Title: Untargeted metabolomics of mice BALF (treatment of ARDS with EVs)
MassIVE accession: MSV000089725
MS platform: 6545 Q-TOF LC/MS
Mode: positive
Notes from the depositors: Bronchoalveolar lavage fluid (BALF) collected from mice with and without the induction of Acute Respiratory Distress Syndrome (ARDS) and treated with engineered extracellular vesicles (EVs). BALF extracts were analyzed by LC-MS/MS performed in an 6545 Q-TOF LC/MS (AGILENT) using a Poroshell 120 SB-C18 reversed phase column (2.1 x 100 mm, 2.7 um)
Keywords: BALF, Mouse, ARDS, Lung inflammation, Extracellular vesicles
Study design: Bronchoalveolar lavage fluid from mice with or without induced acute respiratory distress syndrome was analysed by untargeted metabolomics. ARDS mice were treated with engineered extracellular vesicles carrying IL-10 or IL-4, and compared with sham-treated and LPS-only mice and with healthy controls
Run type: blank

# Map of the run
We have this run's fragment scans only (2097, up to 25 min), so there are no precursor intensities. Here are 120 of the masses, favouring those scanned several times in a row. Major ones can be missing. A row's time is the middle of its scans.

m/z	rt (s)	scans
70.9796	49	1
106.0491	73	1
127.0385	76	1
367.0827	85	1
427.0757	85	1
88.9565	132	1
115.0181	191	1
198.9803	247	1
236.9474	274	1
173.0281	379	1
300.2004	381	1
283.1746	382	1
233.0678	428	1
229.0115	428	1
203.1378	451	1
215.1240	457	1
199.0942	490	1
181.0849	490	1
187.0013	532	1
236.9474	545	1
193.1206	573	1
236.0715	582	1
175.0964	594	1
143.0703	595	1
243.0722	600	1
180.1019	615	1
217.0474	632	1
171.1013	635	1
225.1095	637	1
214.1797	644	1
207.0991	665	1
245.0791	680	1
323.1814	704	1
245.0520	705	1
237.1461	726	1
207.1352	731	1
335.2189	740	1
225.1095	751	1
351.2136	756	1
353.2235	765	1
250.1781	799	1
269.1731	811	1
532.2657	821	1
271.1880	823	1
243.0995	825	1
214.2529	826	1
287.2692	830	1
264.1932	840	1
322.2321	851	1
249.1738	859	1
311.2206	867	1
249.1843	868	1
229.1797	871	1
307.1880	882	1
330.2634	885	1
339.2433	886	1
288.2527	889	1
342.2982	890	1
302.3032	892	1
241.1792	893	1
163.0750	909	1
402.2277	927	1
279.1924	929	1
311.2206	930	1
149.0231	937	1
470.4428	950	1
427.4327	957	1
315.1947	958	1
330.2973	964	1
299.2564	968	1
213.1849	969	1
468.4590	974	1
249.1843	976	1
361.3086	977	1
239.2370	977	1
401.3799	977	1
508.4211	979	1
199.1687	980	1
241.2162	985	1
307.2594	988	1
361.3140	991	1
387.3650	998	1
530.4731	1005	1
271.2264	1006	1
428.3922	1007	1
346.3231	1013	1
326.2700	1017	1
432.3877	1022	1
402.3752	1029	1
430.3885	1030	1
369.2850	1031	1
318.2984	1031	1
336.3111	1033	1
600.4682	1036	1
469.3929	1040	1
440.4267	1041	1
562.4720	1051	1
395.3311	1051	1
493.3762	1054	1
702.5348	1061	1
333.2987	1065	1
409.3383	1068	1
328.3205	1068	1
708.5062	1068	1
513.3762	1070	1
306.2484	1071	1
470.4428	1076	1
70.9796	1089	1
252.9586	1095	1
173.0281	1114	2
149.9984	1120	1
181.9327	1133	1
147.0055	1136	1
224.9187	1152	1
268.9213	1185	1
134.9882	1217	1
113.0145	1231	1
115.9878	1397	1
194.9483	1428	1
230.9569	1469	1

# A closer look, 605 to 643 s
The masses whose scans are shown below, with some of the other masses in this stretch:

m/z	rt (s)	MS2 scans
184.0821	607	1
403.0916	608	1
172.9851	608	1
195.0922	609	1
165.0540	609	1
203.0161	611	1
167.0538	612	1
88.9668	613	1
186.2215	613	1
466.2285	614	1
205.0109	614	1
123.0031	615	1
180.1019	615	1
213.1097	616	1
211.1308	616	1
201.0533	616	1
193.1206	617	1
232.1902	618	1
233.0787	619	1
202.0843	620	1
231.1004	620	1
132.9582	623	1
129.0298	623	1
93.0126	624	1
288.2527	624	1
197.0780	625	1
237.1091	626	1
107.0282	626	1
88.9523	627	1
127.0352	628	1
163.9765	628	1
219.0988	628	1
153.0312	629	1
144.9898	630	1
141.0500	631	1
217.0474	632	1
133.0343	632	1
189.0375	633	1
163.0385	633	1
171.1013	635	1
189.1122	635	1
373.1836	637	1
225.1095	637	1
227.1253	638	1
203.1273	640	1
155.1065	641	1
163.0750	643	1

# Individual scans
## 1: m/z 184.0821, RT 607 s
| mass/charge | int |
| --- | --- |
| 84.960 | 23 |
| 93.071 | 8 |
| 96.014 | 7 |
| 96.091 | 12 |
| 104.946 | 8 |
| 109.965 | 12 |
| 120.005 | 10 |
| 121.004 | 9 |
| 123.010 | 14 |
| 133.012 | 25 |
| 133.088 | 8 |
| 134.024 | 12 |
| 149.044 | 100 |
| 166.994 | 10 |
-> Neutral losses: H2O + NH3 to 149.044. No confident formula. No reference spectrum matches.

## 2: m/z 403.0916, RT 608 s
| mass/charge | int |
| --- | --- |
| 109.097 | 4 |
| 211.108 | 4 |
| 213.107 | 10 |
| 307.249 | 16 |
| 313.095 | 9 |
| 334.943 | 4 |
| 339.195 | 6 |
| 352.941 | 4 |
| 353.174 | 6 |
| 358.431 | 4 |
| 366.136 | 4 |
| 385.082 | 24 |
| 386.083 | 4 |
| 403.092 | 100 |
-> Neutral losses: H2O to 385.082. No confident formula. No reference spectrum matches.

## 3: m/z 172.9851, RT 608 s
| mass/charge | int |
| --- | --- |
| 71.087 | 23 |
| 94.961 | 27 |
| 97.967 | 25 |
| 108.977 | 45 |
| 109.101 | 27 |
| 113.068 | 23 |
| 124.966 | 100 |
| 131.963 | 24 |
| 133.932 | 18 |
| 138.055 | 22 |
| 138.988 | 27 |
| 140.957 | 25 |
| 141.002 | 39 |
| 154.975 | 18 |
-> Neutral losses: H2O to 154.975. No confident formula. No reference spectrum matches.

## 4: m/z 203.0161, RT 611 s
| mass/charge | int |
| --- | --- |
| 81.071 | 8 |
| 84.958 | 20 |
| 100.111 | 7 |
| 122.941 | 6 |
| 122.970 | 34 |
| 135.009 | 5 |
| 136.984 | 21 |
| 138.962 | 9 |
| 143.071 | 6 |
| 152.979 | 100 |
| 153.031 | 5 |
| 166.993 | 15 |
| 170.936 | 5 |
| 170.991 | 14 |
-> Likely inorganic or metal-containing ion.

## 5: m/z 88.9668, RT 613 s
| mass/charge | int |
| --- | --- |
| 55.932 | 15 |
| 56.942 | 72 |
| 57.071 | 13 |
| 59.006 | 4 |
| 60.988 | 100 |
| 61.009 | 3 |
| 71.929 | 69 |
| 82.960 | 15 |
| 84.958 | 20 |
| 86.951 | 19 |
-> Likely inorganic or metal-containing ion.

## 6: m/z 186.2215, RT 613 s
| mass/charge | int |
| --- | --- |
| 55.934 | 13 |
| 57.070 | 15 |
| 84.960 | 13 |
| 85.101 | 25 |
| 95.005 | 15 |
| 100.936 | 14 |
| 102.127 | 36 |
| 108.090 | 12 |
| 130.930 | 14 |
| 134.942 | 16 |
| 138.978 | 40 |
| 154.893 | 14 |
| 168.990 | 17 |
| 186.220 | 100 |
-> Best ion formula, uncertain: C12H28N+.

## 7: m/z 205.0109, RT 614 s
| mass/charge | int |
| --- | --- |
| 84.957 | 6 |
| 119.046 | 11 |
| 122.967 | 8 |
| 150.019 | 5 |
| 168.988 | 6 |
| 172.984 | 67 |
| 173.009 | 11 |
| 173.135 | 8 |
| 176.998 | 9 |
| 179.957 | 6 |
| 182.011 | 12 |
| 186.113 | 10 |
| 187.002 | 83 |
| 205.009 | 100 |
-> Best ion formula, uncertain: C3H10O8P+. This ion alone may not settle the call.
Annotated peaks:
172.984: C2H6O7P+ (loss of CH4O)
187.002: C3H8O7P+ (loss of H2O)
205.009: precursor

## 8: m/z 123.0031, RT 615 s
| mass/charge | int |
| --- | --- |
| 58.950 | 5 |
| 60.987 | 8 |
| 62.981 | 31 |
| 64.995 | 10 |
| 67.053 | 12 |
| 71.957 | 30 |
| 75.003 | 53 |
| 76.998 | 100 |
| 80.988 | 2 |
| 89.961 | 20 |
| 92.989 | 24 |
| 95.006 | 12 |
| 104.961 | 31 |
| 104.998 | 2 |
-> Neutral losses: CH2O2 to 76.998, C2H4O2 to 62.981. No confident formula. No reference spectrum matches.

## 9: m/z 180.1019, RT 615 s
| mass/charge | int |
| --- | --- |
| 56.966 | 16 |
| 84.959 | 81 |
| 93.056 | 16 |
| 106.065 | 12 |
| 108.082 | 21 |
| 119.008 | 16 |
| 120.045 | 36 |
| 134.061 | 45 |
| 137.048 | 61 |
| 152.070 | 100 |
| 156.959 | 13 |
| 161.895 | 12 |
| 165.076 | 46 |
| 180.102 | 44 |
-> Likely formula C10H13NO2 ([M+H]+, ion C10H14NO2+).
Annotated peaks:
106.065: C7H8N+ (loss of C3H6O2)
120.045: C7H6NO+ (loss of C3H8O)
134.061: C8H8NO+ (loss of C2H6O)
152.070: C8H10NO2+ (loss of C2H4)
180.102: precursor
Structure candidates for C10H13NO2 [M+H]+, most likely first:
tert-butyl pyridine-4-carboxylate, CC(C)(C)OC(=O)c1ccncc1 (31%)
ethyl 4-(methylamino)benzoate, CCOC(=O)c1ccc(NC)cc1 (14%)
none of these (55%)

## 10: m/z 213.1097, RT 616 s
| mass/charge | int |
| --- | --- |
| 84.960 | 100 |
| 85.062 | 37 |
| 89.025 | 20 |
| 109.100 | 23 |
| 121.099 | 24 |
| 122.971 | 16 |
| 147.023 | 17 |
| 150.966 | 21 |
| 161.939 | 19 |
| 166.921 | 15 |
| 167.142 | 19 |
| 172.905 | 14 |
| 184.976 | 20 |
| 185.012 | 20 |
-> No confident formula. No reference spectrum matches.

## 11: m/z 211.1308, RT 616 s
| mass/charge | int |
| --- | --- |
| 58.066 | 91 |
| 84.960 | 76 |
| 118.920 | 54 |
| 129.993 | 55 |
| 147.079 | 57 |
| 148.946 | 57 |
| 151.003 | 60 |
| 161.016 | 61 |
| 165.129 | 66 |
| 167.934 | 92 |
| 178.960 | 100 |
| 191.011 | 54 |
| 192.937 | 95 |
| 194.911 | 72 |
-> Fragments with one fitting formula: 58.066 C3H8N+. No confident formula. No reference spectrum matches.

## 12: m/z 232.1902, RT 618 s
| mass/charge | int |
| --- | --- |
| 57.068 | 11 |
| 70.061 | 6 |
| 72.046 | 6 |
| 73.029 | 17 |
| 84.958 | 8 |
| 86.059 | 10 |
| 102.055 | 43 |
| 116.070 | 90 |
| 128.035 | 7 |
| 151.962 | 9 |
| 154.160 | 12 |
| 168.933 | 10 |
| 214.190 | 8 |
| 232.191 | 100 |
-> Best ion formula, uncertain: C12H26NO3+.
Annotated peaks:
72.046: C3H6NO+
73.029: C3H5O2+
102.055: C4H8NO2+
116.070: C5H10NO2+
154.160: C10H20N+ (loss of C2H6O3)
232.191: precursor

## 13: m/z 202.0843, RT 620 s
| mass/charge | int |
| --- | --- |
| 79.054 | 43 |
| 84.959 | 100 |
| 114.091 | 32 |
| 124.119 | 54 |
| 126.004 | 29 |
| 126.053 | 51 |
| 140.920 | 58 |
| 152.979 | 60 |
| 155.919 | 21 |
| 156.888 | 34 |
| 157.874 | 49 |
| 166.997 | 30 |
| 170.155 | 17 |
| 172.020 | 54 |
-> Appears at about the same time as scan 9, and together they fit one molecule, C10H13NO2, as [M+H]+ there and [M+Na]+ here. The ion is then C10H13NNaO2+.

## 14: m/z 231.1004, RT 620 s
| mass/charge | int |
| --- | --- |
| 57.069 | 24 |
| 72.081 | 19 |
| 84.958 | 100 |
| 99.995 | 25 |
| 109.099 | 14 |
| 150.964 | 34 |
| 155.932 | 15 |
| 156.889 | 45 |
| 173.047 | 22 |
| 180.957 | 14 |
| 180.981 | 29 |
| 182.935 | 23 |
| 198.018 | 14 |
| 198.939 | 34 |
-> Fragments with one fitting formula: 72.081 C4H10N+. No confident formula. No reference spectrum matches.

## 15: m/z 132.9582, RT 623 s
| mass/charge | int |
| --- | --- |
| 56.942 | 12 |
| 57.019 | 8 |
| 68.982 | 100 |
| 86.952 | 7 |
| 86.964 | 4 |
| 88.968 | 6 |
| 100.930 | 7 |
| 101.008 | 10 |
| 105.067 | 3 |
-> Likely inorganic or metal-containing ion.

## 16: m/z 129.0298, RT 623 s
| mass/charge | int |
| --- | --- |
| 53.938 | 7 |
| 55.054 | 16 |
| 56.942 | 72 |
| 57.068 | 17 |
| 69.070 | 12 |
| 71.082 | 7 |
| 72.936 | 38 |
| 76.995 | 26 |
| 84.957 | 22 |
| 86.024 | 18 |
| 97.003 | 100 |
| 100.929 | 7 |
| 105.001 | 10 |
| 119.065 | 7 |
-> Neutral losses: CH4O to 97.003, HNCO to 86.024. Fragments with one fitting formula: 86.024 C3H4NO2+. No confident formula. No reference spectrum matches.

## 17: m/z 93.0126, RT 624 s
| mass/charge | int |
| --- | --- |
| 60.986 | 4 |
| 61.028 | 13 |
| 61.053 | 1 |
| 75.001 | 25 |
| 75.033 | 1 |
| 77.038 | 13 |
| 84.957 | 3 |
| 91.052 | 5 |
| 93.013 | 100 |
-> Neutral losses: H2O to 75.001, CH4O to 60.986. No confident formula. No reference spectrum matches.

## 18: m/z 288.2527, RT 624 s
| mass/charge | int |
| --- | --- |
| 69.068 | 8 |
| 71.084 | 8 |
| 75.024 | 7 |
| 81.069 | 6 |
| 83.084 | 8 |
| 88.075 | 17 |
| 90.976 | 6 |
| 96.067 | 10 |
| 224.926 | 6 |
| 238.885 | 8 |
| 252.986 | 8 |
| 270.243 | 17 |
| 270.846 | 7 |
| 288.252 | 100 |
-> Best ion formula, uncertain: C16H34NO3+.

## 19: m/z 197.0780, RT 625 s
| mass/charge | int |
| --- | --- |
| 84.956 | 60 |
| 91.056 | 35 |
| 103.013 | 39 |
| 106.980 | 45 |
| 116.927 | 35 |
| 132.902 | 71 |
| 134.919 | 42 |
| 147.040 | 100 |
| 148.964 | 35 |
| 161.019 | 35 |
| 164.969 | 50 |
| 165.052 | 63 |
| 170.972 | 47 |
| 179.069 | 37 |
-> Neutral losses: CH4O to 165.052. No confident formula. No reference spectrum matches.

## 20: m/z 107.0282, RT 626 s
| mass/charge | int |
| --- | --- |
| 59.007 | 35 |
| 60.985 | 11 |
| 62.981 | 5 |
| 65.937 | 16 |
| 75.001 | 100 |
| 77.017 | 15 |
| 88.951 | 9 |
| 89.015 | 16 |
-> Neutral losses: CH2O to 77.017, CH4O to 75.001, C2H6O to 60.985. No confident formula. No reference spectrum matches.

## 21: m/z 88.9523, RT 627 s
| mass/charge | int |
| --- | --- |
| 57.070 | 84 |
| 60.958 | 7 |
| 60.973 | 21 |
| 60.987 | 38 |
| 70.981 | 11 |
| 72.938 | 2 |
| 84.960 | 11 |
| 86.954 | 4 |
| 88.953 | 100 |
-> Likely inorganic or metal-containing ion.

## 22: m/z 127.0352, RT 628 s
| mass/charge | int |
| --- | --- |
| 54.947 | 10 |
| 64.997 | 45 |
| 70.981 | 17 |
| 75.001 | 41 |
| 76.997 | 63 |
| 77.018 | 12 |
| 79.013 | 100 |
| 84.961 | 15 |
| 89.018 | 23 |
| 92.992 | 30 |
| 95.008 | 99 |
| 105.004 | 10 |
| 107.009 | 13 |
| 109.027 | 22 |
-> Likely magnesium adduct ion: MgC3H7N2O2+.

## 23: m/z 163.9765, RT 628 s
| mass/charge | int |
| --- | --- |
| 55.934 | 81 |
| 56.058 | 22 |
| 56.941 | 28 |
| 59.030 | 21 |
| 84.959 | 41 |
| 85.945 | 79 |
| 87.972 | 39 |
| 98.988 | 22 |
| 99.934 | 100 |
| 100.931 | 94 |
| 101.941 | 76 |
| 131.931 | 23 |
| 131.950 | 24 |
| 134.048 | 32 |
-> Neutral losses: CH4O to 131.950. No confident formula. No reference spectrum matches.

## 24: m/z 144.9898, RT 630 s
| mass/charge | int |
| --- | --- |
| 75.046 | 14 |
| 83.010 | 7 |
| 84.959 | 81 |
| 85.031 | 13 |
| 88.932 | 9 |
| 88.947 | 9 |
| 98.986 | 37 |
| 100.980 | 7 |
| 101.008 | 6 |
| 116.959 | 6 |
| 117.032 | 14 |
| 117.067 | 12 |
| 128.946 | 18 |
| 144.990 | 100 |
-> Likely inorganic or metal-containing ion. This scan alone may not settle the call.

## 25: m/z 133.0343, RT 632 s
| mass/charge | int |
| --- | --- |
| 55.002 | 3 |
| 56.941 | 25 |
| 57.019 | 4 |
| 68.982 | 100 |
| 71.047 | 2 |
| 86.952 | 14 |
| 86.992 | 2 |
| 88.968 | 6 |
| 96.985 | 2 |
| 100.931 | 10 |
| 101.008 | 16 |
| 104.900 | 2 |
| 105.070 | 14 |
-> Likely magnesium adduct ion: MgC3H9O4+.

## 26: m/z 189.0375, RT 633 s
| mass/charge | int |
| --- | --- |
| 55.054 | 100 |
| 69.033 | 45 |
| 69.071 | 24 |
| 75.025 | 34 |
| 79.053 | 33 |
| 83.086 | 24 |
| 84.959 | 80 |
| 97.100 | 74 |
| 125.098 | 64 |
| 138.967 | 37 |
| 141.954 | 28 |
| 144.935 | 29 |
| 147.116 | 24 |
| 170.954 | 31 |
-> Fragments with one fitting formula: 55.054 C4H7+. No confident formula. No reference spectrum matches.

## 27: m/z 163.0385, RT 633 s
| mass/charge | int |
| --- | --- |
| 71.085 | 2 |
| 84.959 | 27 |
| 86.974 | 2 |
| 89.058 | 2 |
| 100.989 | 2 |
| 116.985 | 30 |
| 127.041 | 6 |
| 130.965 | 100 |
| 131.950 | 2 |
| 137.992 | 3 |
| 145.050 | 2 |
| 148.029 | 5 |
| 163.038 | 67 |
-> Likely inorganic or metal-containing ion.

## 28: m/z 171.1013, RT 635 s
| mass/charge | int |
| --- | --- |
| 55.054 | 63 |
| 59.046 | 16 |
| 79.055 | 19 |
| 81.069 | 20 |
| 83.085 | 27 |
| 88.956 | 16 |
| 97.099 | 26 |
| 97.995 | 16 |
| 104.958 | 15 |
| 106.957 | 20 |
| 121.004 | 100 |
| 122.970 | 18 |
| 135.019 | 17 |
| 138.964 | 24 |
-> Best ion formula, uncertain: C9H15O3+. Much of the strong signal is not assigned to this ion.

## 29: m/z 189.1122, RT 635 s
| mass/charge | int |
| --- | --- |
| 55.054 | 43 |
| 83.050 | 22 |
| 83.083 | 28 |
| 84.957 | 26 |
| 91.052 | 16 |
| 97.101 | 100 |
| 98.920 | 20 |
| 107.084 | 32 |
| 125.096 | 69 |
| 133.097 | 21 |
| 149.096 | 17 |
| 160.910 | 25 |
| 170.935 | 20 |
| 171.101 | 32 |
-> Ion formula C9H17O4+; adduct and structure open.
Annotated peaks:
55.054: C4H7+
83.050: C5H7O+
97.101: C7H13+ (loss of C2H4O4)
107.084: C8H11+
125.096: C8H13O+ (loss of CH2O2 + H2O)
171.101: C9H15O3+ (loss of H2O)

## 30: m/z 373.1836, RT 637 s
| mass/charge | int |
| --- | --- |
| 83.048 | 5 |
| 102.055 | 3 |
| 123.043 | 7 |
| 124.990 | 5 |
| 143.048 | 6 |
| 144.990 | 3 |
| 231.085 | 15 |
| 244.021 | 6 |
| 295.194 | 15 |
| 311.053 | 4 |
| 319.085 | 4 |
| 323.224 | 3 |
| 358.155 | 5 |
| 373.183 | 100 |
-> Fragments with one fitting formula: 102.055 C4H8NO2+. No confident formula. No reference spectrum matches.

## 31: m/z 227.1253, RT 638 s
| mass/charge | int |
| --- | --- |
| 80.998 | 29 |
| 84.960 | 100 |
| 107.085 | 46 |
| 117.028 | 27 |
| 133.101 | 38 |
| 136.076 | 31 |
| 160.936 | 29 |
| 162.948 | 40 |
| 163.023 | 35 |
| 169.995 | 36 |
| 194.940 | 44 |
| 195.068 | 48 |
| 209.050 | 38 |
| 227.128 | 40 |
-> No confident formula. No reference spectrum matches.

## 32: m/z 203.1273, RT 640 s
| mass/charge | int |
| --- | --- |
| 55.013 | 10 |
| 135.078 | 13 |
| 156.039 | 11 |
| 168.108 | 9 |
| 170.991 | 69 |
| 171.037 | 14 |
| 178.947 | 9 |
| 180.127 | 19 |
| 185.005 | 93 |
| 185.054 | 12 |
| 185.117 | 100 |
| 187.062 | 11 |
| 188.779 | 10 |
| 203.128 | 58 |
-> Neutral losses: H2O to 185.117. No confident formula. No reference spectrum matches.

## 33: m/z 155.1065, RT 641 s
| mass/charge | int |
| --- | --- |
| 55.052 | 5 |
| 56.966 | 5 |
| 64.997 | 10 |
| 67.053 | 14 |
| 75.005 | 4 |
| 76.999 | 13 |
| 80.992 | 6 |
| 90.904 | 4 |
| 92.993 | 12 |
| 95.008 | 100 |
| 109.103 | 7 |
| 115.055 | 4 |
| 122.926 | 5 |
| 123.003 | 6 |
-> Best ion formula, uncertain: C9H15O2+. Much of the strong signal is not assigned to this ion.

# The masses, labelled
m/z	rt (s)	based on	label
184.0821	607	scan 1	not assigned
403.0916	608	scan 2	not assigned
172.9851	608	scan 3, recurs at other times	not assigned (perhaps background, or a peak's tail)
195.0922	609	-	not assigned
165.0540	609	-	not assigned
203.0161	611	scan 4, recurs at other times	probably an inorganic or metal-containing ion (perhaps background, or a peak's tail)
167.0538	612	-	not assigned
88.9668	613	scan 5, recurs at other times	probably an inorganic or metal-containing ion (perhaps background, or a peak's tail)
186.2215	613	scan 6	tentatively C12H28N+
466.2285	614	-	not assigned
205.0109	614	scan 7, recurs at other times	tentatively C3H10O8P+ (perhaps background, or a peak's tail)
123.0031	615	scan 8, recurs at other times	not assigned (perhaps background, or a peak's tail)
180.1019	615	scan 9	probably C10H13NO2 [M+H]+
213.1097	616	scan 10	not assigned
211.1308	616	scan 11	not assigned
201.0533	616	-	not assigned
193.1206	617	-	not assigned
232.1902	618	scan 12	tentatively C12H26NO3+
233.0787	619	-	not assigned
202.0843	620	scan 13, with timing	probably [M+Na]+ of the molecule that gives 180.1019 (C10H13NO2)
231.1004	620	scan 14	not assigned
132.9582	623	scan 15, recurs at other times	probably an inorganic or metal-containing ion (perhaps background, or a peak's tail)
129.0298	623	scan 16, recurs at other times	not assigned (perhaps background, or a peak's tail)
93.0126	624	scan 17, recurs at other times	not assigned (perhaps background, or a peak's tail)
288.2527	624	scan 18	tentatively C16H34NO3+
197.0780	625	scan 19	not assigned
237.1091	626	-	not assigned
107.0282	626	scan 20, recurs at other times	not assigned (perhaps background, or a peak's tail)
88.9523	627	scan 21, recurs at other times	probably an inorganic or metal-containing ion (perhaps background, or a peak's tail)
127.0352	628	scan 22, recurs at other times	probably a magnesium adduct ion (perhaps background, or a peak's tail)
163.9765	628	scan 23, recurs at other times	not assigned (perhaps background, or a peak's tail)
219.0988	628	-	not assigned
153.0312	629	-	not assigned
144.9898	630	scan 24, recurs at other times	probably an inorganic or metal-containing ion (perhaps background, or a peak's tail)
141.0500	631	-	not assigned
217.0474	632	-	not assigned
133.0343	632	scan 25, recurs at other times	probably a magnesium adduct ion (perhaps background, or a peak's tail)
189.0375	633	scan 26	not assigned
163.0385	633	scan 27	probably an inorganic or metal-containing ion
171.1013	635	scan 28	tentatively C9H15O3+ (the spectrum may be mixed)
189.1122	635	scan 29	C9H17O4+
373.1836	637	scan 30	not assigned
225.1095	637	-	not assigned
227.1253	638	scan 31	not assigned
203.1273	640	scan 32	not assigned
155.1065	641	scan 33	tentatively C9H15O2+ (the spectrum may be mixed)
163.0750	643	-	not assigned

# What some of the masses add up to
- At 615 s, 2 masses probably come from one molecule, C10H13NO2: 180.1019 [M+H]+ and 202.0843 [M+Na]+.